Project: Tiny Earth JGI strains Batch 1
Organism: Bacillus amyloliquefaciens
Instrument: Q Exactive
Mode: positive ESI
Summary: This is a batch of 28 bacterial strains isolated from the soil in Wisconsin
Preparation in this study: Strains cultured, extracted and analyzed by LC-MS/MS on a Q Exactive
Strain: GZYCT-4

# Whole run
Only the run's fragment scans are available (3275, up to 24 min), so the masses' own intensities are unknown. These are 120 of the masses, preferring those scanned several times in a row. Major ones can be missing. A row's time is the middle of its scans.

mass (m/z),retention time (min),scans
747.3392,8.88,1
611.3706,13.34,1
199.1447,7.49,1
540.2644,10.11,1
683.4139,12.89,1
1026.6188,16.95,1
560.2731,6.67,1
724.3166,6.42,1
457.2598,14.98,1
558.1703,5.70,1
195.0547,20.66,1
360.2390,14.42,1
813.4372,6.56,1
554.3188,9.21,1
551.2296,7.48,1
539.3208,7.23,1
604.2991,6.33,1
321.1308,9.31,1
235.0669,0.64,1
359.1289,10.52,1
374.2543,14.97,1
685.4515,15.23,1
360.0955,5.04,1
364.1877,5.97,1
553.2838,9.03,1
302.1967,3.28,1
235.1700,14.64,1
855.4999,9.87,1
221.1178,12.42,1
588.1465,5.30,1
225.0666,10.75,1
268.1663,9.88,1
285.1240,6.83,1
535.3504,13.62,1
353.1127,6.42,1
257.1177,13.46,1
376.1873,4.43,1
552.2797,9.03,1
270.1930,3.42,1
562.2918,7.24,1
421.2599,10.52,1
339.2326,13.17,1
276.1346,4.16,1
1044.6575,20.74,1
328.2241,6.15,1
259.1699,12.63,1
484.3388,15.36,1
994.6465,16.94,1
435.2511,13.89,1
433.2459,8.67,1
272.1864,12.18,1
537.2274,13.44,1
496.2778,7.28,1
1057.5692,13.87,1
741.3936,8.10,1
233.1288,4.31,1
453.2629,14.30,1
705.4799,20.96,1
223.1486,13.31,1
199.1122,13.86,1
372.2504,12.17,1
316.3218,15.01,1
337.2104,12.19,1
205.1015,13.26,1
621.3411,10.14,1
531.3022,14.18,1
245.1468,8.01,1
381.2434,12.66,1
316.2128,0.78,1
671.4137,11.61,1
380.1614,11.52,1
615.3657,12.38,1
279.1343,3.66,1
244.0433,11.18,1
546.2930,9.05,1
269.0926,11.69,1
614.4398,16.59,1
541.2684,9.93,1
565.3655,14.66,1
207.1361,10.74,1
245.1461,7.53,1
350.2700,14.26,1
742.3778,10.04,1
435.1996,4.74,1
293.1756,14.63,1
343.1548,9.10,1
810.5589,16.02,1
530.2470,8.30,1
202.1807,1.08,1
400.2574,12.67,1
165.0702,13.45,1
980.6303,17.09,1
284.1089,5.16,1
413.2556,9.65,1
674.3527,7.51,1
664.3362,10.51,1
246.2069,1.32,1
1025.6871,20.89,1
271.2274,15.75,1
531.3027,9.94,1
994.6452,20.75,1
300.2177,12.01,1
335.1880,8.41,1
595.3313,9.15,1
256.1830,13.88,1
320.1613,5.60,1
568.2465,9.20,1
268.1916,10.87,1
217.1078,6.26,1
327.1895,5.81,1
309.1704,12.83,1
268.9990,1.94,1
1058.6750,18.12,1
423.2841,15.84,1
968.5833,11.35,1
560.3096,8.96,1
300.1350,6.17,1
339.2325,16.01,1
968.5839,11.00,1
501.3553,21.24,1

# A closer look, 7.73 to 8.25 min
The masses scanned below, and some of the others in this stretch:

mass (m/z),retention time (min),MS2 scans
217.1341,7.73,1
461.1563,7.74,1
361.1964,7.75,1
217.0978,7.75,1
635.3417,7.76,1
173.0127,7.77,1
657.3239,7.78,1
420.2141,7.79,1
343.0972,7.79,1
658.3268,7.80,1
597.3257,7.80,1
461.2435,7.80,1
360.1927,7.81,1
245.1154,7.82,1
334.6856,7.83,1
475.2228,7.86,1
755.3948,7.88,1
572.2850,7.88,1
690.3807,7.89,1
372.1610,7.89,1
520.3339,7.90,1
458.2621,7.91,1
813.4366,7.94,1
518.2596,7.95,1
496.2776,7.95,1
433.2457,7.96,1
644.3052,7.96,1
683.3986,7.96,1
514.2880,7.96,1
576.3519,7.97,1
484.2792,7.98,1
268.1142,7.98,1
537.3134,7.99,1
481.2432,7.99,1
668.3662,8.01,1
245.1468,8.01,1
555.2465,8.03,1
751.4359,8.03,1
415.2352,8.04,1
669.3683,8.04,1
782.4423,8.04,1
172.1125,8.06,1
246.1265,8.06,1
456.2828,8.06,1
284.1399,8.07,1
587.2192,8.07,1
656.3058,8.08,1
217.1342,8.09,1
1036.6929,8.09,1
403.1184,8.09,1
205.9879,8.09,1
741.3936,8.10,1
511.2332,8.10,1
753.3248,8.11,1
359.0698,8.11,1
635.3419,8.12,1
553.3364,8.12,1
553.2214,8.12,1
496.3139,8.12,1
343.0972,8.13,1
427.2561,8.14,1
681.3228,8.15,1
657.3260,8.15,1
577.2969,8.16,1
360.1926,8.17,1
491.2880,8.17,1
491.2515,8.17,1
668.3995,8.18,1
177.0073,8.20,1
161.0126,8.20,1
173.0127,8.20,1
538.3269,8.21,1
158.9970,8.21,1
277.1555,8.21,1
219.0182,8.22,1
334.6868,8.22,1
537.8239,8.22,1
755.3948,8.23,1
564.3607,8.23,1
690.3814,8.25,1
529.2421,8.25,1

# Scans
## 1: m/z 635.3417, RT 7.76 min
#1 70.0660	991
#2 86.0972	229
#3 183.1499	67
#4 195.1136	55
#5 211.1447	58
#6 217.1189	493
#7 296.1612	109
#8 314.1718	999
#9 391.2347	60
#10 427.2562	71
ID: Likely formula C30H46N6O9 ([M+H]+, ion C30H47N6O9+).
Ranked candidates for C30H46N6O9 [M+H]+:
CC(C)CC(NC(=O)C1CCCN1C(=O)C1CCC(=O)N1)C(=O)N1CCCC1C(=O)N1CCCC1C(=O)NC(C(=O)O)C(C)O (in silico), p=0.12
not listed, p=0.88
Annotated peaks:
m/z 70.0660 C4H8N+
m/z 86.0972 C5H12N+
m/z 183.1499 C10H19N2O+
m/z 195.1136 C10H15N2O2+
m/z 211.1447 C11H19N2O2+
m/z 217.1189 C9H17N2O4+
m/z 296.1612 C14H22N3O4+
m/z 314.1718 C14H24N3O5+
m/z 427.2562 C20H35N4O6+

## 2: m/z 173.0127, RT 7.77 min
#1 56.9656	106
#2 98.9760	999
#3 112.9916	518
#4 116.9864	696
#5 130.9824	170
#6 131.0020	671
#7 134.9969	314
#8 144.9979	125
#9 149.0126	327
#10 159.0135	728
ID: Probably not a sample metabolite as such: calcium adduct ion, CaC5H9O4+.

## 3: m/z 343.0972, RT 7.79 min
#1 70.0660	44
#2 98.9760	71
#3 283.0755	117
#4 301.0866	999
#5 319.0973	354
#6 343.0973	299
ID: Losses from the precursor: C2H2O to 301.0866, C2H4O2 to 283.0755. Ranked ion formulas (unconfirmed): C22H15O4+, score 0.77. Under C22H15O4+: fragments: 301.0866 C20H13O3+, 283.0755 C20H11O2+.

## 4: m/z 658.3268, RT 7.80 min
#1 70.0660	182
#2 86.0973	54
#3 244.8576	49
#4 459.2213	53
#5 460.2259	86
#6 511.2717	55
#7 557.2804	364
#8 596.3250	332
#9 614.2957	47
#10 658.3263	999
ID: Ion formula C30H46N6NaO9+; adduct and structure open. The selected precursor is its M+1 isotope peak.

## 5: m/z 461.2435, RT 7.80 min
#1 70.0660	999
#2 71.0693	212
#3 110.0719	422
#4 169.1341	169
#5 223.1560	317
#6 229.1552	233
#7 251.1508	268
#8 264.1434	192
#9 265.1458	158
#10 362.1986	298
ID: By mass alone: 169.1341 C9H17N2O+, 110.0719 C5H8N3+. Possible markers: 110.0719 (histidine immonium).

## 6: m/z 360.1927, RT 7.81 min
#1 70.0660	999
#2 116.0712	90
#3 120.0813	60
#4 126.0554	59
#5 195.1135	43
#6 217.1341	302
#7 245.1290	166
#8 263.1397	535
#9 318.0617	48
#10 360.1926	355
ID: [M+H]+ of C19H25N3O4; a weak lead is Pro-Pro-Phe, O=C(O)C(Cc1ccccc1)NC(=O)C1CCCN1C(=O)C1CCCN1 or something close to it. Class: Polypeptides.
Ranked candidates for C19H25N3O4 [M+H]+:
Pro-Pro-Phe, O=C(O)C(Cc1ccccc1)NC(=O)C1CCCN1C(=O)C1CCCN1, p=0.42
not listed, p=0.58
Annotated peaks:
m/z 70.0660 C4H8N+
m/z 116.0712 C5H10NO2+
m/z 120.0813 C8H10N+
m/z 126.0554 C6H8NO2+
m/z 195.1135 C10H15N2O2+
m/z 217.1341 C13H17N2O+
m/z 245.1290 C14H17N2O2+
m/z 263.1397 C14H19N2O3+
m/z 360.1926 C19H26N3O4+ precursor

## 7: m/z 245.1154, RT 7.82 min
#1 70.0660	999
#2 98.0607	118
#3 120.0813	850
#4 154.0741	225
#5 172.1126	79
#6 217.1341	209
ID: Ion formula C11H13N6O+; adduct and structure open. Possibly formed in the source.
Annotated peaks:
m/z 70.0660 C4H8N+
m/z 98.0607 C5H8NO+
m/z 120.0813 C8H10N+

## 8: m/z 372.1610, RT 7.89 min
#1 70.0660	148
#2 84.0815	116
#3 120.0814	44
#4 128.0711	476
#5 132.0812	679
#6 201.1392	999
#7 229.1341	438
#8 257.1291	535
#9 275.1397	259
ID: By mass alone: 132.0812 C9H10N+, 128.0711 C6H10NO2+, 84.0815 C5H10N+.

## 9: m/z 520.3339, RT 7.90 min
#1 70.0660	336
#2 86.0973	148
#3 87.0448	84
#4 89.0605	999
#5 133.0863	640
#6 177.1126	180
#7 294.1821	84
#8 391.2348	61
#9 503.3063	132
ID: Ion formula C22H50NO12+; adduct and structure open. Class: Organooxygen compounds.
Annotated peaks:
m/z 87.0448 C4H7O2+
m/z 89.0605 C4H9O2+
m/z 133.0863 C6H13O3+
m/z 177.1126 C8H17O4+
m/z 391.2348 C19H35O8+

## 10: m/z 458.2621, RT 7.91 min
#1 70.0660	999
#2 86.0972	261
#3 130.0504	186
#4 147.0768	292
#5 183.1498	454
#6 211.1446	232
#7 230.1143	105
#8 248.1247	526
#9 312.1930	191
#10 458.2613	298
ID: Likely formula C20H35N5O7 ([M+H]+, ion C20H36N5O7+). Class: Polypeptides.
Annotated peaks:
m/z 70.0660 C4H8N+
m/z 86.0972 C5H12N+
m/z 130.0504 C5H8NO3+
m/z 147.0768 C5H11N2O3+
m/z 183.1498 C10H19N2O+
m/z 211.1446 C11H19N2O2+
m/z 230.1143 C9H16N3O4+
m/z 248.1247 C9H18N3O5+
m/z 312.1930 C15H26N3O4+
m/z 458.2613 C20H36N5O7+ precursor

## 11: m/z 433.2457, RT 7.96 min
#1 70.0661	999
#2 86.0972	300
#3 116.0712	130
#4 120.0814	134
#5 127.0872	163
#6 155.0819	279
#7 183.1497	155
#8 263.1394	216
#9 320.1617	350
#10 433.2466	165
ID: Likely formula C22H32N4O5 ([M+H]+, ion C22H33N4O5+). Class: Polypeptides.
Annotated peaks:
m/z 70.0661 C4H8N+
m/z 86.0972 C5H12N+
m/z 116.0712 C5H10NO2+
m/z 120.0814 C8H10N+
m/z 127.0872 C6H11N2O+
m/z 155.0819 C7H11N2O2+
m/z 183.1497 C10H19N2O+
m/z 263.1394 C14H19N2O3+
m/z 320.1617 C16H22N3O4+
m/z 433.2466 C22H33N4O5+ precursor

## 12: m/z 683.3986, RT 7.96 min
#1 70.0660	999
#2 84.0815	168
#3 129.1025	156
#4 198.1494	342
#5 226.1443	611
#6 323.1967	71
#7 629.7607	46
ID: By mass alone: 129.1025 C6H13N2O+, 84.0815 C5H10N+. Possible markers: 84.0815 (lysine or pipecolate immonium).

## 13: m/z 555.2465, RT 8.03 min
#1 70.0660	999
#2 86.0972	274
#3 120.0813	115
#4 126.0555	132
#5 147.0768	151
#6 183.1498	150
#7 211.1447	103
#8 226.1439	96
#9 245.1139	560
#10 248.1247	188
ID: Best ion formula, uncertain: C28H35N4O8+.
Annotated peaks:
m/z 70.0660 C4H8N+
m/z 86.0972 C5H12N+
m/z 120.0813 C8H10N+
m/z 126.0555 C6H8NO2+
m/z 147.0768 C5H11N2O3+
m/z 183.1498 C10H19N2O+
m/z 211.1447 C11H19N2O2+
m/z 226.1439 C12H20NO3+
m/z 245.1139 C10H17N2O5+
m/z 248.1247 C9H18N3O5+

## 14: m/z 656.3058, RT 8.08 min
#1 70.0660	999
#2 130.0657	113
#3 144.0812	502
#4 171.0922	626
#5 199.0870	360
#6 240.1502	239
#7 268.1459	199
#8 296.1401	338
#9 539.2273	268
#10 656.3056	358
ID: Likely formula C31H41N7O9 ([M+H]+, ion C31H42N7O9+).
Ranked candidates for C31H41N7O9 [M+H]+:
CC(C)C(NC(=O)C(CCC(N)=O)NC(=O)C(CC(=O)O)NC(=O)C1Cc2c([nH]c3ccccc23)CN1C(=O)C1CCCN1)C(=O)O (in silico), p=0.11
not listed, p=0.89
Annotated peaks:
m/z 70.0660 C4H8N+
m/z 130.0657 C9H8N+
m/z 144.0812 C10H10N+
m/z 171.0922 C11H11N2+
m/z 199.0870 C12H11N2O+
m/z 240.1502 C15H18N3+
m/z 268.1459 C16H18N3O+
m/z 296.1401 C17H18N3O2+
m/z 539.2273 C26H31N6O7+
m/z 656.3056 C31H42N7O9+ precursor

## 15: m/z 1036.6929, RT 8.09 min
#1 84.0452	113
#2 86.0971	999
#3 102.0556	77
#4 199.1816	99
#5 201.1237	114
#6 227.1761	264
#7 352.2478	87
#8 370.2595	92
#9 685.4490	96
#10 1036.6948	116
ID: Likely formula C53H93N7O13 ([M+H]+, ion C53H94N7O13+). Class: Peptidomimetics.
Annotated peaks:
m/z 84.0452 C4H6NO+
m/z 86.0971 C5H12N+
m/z 102.0556 C4H8NO2+
m/z 199.1816 C11H23N2O+
m/z 201.1237 C9H17N2O3+
m/z 227.1761 C12H23N2O2+
m/z 352.2478 C16H30N7O2+
m/z 370.2595 C20H36NO5+
m/z 1036.6948 C53H94N7O13+ precursor

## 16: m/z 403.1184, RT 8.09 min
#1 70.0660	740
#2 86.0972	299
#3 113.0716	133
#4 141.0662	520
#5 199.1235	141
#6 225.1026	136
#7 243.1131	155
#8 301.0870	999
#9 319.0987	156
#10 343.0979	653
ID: Losses from the precursor: C2H4O2 to 343.0979. By mass alone: 141.0662 C6H9N2O2+, 113.0716 C5H9N2O+, 86.0972 C5H12N+. Possible markers: 86.0972 (leucine or isoleucine immonium).

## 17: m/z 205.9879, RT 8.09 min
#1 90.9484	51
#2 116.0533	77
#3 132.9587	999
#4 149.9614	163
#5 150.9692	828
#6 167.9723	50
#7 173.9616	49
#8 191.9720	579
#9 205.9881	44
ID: Likely inorganic or metal-containing ion.

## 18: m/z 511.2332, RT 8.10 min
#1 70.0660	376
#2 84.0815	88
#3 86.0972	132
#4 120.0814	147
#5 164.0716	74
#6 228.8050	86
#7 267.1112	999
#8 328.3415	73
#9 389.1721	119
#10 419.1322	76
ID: Best ion formula, uncertain: C25H36KN4O5+. This ion alone may not settle the call.
Annotated peaks:
m/z 70.0660 C4H8N+
m/z 84.0815 C5H10N+
m/z 86.0972 C5H12N+
m/z 120.0814 C8H10N+
m/z 164.0716 C9H10NO2+
m/z 267.1112 C11H20KN2O3+
m/z 389.1721 C18H28KN3O4+•

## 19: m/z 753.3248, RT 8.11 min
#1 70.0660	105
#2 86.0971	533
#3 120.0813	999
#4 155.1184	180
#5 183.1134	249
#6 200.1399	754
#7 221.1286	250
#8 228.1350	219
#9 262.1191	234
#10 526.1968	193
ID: By mass alone: 155.1184 C8H15N2O+, 120.0813 C8H10N+, 86.0971 C5H12N+. Possible markers: 120.0813 (phenylalanine immonium), 86.0971 (leucine or isoleucine immonium).

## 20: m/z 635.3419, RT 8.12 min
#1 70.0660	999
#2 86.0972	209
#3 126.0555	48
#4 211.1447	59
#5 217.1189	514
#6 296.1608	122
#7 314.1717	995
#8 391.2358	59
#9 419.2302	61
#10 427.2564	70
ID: Likely formula C30H46N6O9 ([M+H]+, ion C30H47N6O9+).
Ranked candidates for C30H46N6O9 [M+H]+:
CC(C)CC(NC(=O)C1CCCN1C(=O)C1CCC(=O)N1)C(=O)N1CCCC1C(=O)N1CCCC1C(=O)NC(C(=O)O)C(C)O (in silico), p=0.12
not listed, p=0.88
Annotated peaks:
m/z 70.0660 C4H8N+
m/z 86.0972 C5H12N+
m/z 126.0555 C6H8NO2+
m/z 211.1447 C11H19N2O2+
m/z 217.1189 C9H17N2O4+
m/z 296.1608 C14H22N3O4+
m/z 314.1717 C14H24N3O5+
m/z 391.2358 C20H31N4O4+
m/z 427.2564 C20H35N4O6+

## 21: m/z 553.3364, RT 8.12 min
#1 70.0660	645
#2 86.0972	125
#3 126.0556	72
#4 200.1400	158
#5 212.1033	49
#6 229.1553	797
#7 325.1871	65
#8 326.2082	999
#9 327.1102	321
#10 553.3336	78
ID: [M+H]+ of C26H44N6O7; a weak lead is CCC(C)C(NC(=O)C(N)CC(N)=O)C(=O)N1CCCC1C(=O)N1CCCC1C(=O)NC(CC(C)C)C(=O)O or something close to it. Class: Polypeptides. This scan alone may not settle the call.
Annotated peaks:
m/z 70.0660 C4H8N+
m/z 86.0972 C5H12N+
m/z 126.0556 C6H8NO2+
m/z 200.1400 C9H18N3O2+
m/z 212.1033 C9H14N3O3+
m/z 229.1553 C11H21N2O3+
m/z 326.2082 C16H28N3O4+
m/z 553.3336 C26H45N6O7+ precursor

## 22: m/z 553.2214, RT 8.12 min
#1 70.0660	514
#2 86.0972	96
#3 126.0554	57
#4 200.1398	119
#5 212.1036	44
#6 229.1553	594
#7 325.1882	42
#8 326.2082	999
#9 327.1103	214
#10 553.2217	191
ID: By mass alone: 126.0554 C6H8NO2+, 86.0972 C5H12N+.

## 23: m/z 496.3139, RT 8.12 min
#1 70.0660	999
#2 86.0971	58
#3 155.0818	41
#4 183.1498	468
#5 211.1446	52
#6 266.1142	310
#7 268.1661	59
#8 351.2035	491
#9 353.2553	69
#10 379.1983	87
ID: Likely formula C24H41N5O6 ([M+H]+, ion C24H42N5O6+).
Annotated peaks:
m/z 70.0660 C4H8N+
m/z 86.0971 C5H12N+
m/z 155.0818 C7H11N2O2+
m/z 183.1498 C10H19N2O+
m/z 211.1446 C11H19N2O2+
m/z 266.1142 C12H16N3O4+
m/z 268.1661 C13H22N3O3+
m/z 351.2035 C17H27N4O4+
m/z 353.2553 C18H33N4O3+
m/z 379.1983 C18H27N4O5+

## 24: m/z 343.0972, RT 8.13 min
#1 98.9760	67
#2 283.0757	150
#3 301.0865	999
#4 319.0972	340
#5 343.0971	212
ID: Losses from the precursor: C2H2O to 301.0865, C2H4O2 to 283.0757. Ranked ion formulas (unconfirmed): C22H15O4+, score 0.83. Under C22H15O4+: peaks explained: 301.0865 C20H13O3+, 283.0757 C20H11O2+.

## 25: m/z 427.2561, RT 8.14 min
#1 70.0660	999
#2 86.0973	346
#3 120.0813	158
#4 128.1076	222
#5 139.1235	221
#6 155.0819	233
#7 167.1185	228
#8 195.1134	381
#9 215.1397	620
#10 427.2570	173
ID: Likely formula C20H34N4O6 ([M+H]+, ion C20H35N4O6+). Class: Polypeptides.
Ranked candidates for C20H34N4O6 [M+H]+:
CC(=O)NC(CC(C)C)C(=O)NCC(=O)N1CCCC1C(=O)NC(C(=O)O)C(C)C (in silico), p=0.12
not listed, p=0.88
Annotated peaks:
m/z 70.0660 C4H8N+
m/z 86.0973 C5H12N+
m/z 120.0813 C8H10N+
m/z 128.1076 C7H14NO+
m/z 139.1235 C8H15N2+
m/z 155.0819 C7H11N2O2+
m/z 167.1185 C9H15N2O+
m/z 195.1134 C10H15N2O2+
m/z 215.1397 C10H19N2O3+
m/z 427.2570 C20H35N4O6+ precursor

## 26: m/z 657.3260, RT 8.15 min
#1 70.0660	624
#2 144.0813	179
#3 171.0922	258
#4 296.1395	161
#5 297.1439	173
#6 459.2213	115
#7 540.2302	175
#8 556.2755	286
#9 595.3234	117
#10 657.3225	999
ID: Likely formula C30H46N6O9 ([M+Na]+, ion C30H46N6NaO9+). This scan alone may not settle the call.
Annotated peaks:
m/z 70.0660 C4H8N+
m/z 144.0813 C10H10N+
m/z 171.0922 C11H11N2+
m/z 459.2213 C18H31N6O8+
m/z 556.2755 C26H39N5NaO7+
m/z 595.3234 C29H44N6NaO6+
m/z 657.3225 C30H46N6NaO9+ precursor

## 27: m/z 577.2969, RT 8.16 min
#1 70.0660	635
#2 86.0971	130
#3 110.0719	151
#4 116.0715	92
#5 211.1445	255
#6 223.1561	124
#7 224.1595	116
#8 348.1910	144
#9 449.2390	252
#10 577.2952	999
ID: Likely formula C25H42N6O8 ([M+Na]+, ion C25H42N6NaO8+). Class: Polypeptides. This ion alone may not settle the call.
Annotated peaks:
m/z 70.0660 C4H8N+
m/z 86.0971 C5H12N+
m/z 110.0719 C5H8N3+
m/z 116.0715 C5H10NO2+
m/z 211.1445 C11H19N2O2+
m/z 223.1561 C11H19N4O+
m/z 348.1910 C16H27N3NaO4+
m/z 449.2390 C20H34N4NaO6+
m/z 577.2952 C25H42N6NaO8+ precursor

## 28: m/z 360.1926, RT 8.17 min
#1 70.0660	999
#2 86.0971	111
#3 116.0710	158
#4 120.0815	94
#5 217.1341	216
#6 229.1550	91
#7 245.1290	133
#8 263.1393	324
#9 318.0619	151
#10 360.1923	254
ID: [M+H]+ of C19H25N3O4; a weak lead is Pro-Pro-Phe, O=C(O)C(Cc1ccccc1)NC(=O)C1CCCN1C(=O)C1CCCN1 or something close to it. Class: Polypeptides.
Ranked candidates for C19H25N3O4 [M+H]+:
Pro-Pro-Phe, O=C(O)C(Cc1ccccc1)NC(=O)C1CCCN1C(=O)C1CCCN1, p=0.34
Pro-Phe-Pro, O=C(NC(Cc1ccccc1)C(=O)N1CCCC1C(=O)O)C1CCCN1, p=0.04
not listed, p=0.62
Annotated peaks:
m/z 70.0660 C4H8N+
m/z 86.0971 C5H12N+
m/z 116.0710 C5H10NO2+
m/z 120.0815 C8H10N+
m/z 217.1341 C13H17N2O+
m/z 229.1550 C11H21N2O3+
m/z 245.1290 C14H17N2O2+
m/z 263.1393 C14H19N2O3+
m/z 360.1923 C19H26N3O4+ precursor

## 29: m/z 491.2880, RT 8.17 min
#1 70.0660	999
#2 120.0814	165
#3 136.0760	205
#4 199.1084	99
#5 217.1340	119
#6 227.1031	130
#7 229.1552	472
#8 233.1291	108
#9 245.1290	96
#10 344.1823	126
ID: Likely formula C25H38N4O6 ([M+H]+, ion C25H39N4O6+).
Ranked candidates for C25H38N4O6 [M+H]+:
tyrosyl-l-valyl-l-prolyl-l-leucine, CC(C)CC(NC(=O)C1CCCN1C(=O)C(NC(=O)C(N)Cc1ccc(O)cc1)C(C)C)C(=O)O, p=0.18
CCC(C)C(NC(=O)C1CCCN1C(=O)C(NC(=O)C(N)Cc1ccc(O)cc1)C(C)C)C(=O)O (in silico), p=0.03
not listed, p=0.79
Annotated peaks:
m/z 70.0660 C4H8N+
m/z 120.0814 C8H10N+
m/z 136.0760 C8H10NO+
m/z 199.1084 C9H15N2O3+
m/z 217.1340 C13H17N2O+
m/z 227.1031 C10H15N2O4+
m/z 229.1552 C11H21N2O3+
m/z 233.1291 C13H17N2O2+
m/z 245.1290 C14H17N2O2+
m/z 344.1823 C15H26N3O6+

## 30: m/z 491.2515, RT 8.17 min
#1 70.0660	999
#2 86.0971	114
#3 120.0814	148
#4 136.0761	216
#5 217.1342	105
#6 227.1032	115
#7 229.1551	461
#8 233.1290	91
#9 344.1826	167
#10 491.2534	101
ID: Likely formula C24H34N4O7 ([M+H]+, ion C24H35N4O7+). This scan alone may not settle the call.
Ranked candidates for C24H34N4O7 [M+H]+:
CC(C)C(NC(=O)C(CCC(=O)O)NC(=O)C1CCCN1C(=O)C(N)Cc1ccccc1)C(=O)O (in silico), p=0.15
not listed, p=0.85
Annotated peaks:
m/z 70.0660 C4H8N+
m/z 86.0971 C5H12N+
m/z 120.0814 C8H10N+
m/z 136.0761 C8H10NO+
m/z 217.1342 C13H17N2O+
m/z 227.1032 C10H15N2O4+
m/z 229.1551 C11H21N2O3+
m/z 233.1290 C13H17N2O2+
m/z 344.1826 C15H26N3O6+
m/z 491.2534 C24H35N4O7+ precursor

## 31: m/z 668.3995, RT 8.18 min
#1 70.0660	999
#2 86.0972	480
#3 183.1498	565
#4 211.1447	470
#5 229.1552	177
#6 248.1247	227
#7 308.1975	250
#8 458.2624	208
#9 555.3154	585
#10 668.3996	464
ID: [M+H]+ of C31H53N7O9; a weak lead is CCC(C)C(N)C(=O)N1CCCC1C(=O)N1CCCC1C(=O)NC(CC(C)C)C(=O)NC(C(=O)NC(CCC(N)=O)C(=O)O)C(C)O or something close to it. Class: Polypeptides.
Ranked candidates for C31H53N7O9 [M+H]+:
CCC(C)C(N)C(=O)N1CCCC1C(=O)N1CCCC1C(=O)NC(CC(C)C)C(=O)NC(C(=O)NC(CCC(N)=O)C(=O)O)C(C)O, p=0.20
not listed, p=0.80
Annotated peaks:
m/z 70.0660 C4H8N+
m/z 86.0972 C5H12N+
m/z 183.1498 C10H19N2O+
m/z 211.1447 C11H19N2O2+
m/z 229.1552 C11H21N2O3+
m/z 248.1247 C9H18N3O5+
m/z 308.1975 C16H26N3O3+
m/z 458.2624 C20H36N5O7+
m/z 555.3154 C25H43N6O8+
m/z 668.3996 C31H54N7O9+ precursor

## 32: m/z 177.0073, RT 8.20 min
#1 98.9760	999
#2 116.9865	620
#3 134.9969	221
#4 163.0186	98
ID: Probably not a sample metabolite as such: calcium adduct ion, CaC4H9O5+.

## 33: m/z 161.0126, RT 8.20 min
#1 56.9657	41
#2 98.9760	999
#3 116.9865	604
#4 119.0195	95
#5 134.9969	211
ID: Probably not a sample metabolite as such: magnesium adduct ion, MgC4H9O3S+.

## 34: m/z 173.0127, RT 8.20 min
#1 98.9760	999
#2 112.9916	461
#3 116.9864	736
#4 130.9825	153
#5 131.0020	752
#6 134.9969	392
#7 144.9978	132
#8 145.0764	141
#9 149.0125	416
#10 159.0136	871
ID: Probably not a sample metabolite as such: calcium adduct ion, CaC5H9O4+.

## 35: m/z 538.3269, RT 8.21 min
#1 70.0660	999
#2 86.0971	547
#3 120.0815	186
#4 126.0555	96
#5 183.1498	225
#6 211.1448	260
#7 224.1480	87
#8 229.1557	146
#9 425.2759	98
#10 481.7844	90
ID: By mass alone: 126.0555 C6H8NO2+, 120.0815 C8H10N+, 86.0971 C5H12N+. Possible markers: 120.0815 (phenylalanine immonium), 86.0971 (leucine or isoleucine immonium).

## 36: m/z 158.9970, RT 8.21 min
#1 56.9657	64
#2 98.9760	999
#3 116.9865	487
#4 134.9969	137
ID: Likely inorganic or metal-containing ion.

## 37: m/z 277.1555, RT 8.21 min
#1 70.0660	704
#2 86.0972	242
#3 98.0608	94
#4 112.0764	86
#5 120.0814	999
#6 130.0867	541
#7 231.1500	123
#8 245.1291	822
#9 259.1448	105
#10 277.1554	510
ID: Likely formula C15H20N2O3 ([M+H]+, ion C15H21N2O3+). Class: Carboxylic acids and derivatives.
Annotated peaks:
m/z 70.0660 C4H8N+
m/z 86.0972 C5H12N+
m/z 98.0608 C5H8NO+
m/z 112.0764 C6H10NO+
m/z 120.0814 C8H10N+
m/z 130.0867 C6H12NO2+
m/z 231.1500 C14H19N2O+
m/z 245.1291 C14H17N2O2+
m/z 259.1448 C15H19N2O2+
m/z 277.1554 C15H21N2O3+ precursor

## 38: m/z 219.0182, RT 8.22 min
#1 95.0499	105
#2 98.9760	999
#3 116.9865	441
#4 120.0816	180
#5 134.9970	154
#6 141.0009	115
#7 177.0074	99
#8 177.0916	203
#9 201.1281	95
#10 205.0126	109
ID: No confident match or formula.

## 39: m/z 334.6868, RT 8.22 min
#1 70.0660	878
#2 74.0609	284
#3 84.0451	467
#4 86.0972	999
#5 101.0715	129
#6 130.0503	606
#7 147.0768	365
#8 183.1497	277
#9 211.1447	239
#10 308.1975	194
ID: By mass alone: 130.0503 C5H8NO3+, 101.0715 C4H9N2O+, 86.0972 C5H12N+, 84.0451 C4H6NO+. Possible markers: 86.0972 (leucine or isoleucine immonium), 84.0451 (glutamate or glutamine fragment).

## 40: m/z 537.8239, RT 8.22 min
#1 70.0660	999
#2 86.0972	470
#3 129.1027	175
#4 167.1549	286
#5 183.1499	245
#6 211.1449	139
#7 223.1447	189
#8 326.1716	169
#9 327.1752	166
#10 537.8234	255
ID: By mass alone: 167.1549 C10H19N2+, 129.1027 C6H13N2O+, 86.0972 C5H12N+. Possible markers: 86.0972 (leucine or isoleucine immonium).

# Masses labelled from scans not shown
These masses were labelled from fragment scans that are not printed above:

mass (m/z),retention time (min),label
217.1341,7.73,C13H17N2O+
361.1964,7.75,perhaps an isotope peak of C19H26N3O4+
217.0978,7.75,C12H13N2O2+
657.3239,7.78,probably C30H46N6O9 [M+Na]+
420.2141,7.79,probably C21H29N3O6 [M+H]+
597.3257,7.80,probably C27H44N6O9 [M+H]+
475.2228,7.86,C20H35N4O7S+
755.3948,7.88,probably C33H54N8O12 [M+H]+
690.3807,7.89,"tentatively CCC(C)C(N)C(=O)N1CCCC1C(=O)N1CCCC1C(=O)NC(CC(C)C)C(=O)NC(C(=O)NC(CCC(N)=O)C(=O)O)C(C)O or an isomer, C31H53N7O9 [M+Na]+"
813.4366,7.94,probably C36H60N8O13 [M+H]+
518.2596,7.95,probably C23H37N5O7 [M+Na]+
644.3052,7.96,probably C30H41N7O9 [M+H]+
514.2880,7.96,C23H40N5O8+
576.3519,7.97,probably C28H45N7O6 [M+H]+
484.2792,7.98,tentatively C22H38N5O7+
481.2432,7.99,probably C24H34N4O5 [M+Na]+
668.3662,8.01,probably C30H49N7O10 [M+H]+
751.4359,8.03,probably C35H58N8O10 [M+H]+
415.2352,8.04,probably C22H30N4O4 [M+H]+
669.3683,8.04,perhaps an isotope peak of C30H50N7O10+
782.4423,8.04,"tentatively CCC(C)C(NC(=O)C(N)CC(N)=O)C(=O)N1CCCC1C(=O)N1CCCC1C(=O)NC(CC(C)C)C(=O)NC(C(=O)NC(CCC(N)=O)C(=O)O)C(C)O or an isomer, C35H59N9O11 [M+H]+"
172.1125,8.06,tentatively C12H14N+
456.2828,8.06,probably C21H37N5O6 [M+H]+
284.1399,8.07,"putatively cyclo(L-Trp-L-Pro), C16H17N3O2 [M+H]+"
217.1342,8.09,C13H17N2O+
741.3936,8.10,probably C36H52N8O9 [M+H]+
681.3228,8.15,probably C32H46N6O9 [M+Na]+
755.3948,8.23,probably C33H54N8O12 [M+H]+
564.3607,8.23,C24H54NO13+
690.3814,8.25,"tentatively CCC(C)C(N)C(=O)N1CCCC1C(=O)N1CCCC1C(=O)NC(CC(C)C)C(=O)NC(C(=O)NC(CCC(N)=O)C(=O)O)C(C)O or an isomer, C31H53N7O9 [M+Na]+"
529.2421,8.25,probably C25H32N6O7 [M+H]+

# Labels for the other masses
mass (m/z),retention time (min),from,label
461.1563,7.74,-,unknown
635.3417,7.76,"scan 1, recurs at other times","probably C30H46N6O9 [M+H]+ (perhaps background, or a peak's tail)"
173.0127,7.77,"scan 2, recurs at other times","probably a calcium adduct ion (perhaps background, or a peak's tail)"
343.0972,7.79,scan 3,unknown
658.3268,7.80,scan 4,perhaps an isotope peak of C30H46N6NaO9+
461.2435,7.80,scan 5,unknown
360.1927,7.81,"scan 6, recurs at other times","tentatively Pro-Pro-Phe or an isomer, C19H25N3O4 [M+H]+ (perhaps background, or a peak's tail)"
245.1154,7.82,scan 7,probably C11H13N6O+
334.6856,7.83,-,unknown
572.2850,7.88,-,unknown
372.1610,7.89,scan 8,unknown
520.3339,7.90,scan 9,C22H50NO12+
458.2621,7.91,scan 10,probably C20H35N5O7 [M+H]+
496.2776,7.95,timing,probably [M+H]+ of the molecule that gives 518.2596 (C23H37N5O7)
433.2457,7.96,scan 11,probably C22H32N4O5 [M+H]+
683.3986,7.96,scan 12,unknown
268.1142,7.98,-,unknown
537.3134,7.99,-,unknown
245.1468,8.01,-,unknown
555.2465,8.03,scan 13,tentatively C28H35N4O8+
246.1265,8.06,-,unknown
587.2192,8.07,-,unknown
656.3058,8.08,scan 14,probably C31H41N7O9 [M+H]+
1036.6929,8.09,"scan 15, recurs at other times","probably C53H93N7O13 [M+H]+ (perhaps background, or a peak's tail)"
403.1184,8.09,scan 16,unknown
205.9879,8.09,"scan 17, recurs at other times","probably an inorganic or metal-containing ion (perhaps background, or a peak's tail)"
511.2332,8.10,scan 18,tentatively C25H36KN4O5+
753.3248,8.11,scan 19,unknown
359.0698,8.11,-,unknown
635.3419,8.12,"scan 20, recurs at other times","probably C30H46N6O9 [M+H]+ (perhaps background, or a peak's tail)"
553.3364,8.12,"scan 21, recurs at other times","tentatively CCC(C)C(NC(=O)C(N)CC(N)=O)C(=O)N1CCCC1C(=O)N1CCCC1C(=O)NC(CC(C)C)C(=O)O or an isomer, C26H44N6O7 [M+H]+ (perhaps background, or a peak's tail)"
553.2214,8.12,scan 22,unknown
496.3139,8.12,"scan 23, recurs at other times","probably C24H41N5O6 [M+H]+ (perhaps background, or a peak's tail)"
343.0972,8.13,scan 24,unknown
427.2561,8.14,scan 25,probably C20H34N4O6 [M+H]+
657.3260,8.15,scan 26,probably C30H46N6O9 [M+Na]+
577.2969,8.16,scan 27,probably C25H42N6O8 [M+Na]+
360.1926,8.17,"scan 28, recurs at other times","tentatively Pro-Pro-Phe or an isomer, C19H25N3O4 [M+H]+ (perhaps background, or a peak's tail)"
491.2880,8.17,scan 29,probably C25H38N4O6 [M+H]+
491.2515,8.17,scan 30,probably C24H34N4O7 [M+H]+
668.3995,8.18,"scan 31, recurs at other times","tentatively CCC(C)C(N)C(=O)N1CCCC1C(=O)N1CCCC1C(=O)NC(CC(C)C)C(=O)NC(C(=O)NC(CCC(N)=O)C(=O)O)C(C)O or an isomer, C31H53N7O9 [M+H]+ (perhaps background, or a peak's tail)"
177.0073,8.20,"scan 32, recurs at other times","probably a calcium adduct ion (perhaps background, or a peak's tail)"
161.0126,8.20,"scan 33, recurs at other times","probably a magnesium adduct ion (perhaps background, or a peak's tail)"
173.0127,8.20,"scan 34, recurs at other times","probably a calcium adduct ion (perhaps background, or a peak's tail)"
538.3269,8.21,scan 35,unknown
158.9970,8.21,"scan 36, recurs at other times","probably an inorganic or metal-containing ion (perhaps background, or a peak's tail)"
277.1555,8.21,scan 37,probably C15H20N2O3 [M+H]+
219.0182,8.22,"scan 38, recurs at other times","unknown (perhaps background, or a peak's tail)"
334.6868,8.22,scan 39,unknown
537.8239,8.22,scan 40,unknown

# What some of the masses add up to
- At 7.95 min, 2 masses probably come from one molecule, C23H37N5O7: 518.2596 [M+Na]+ and 496.2776 [M+H]+.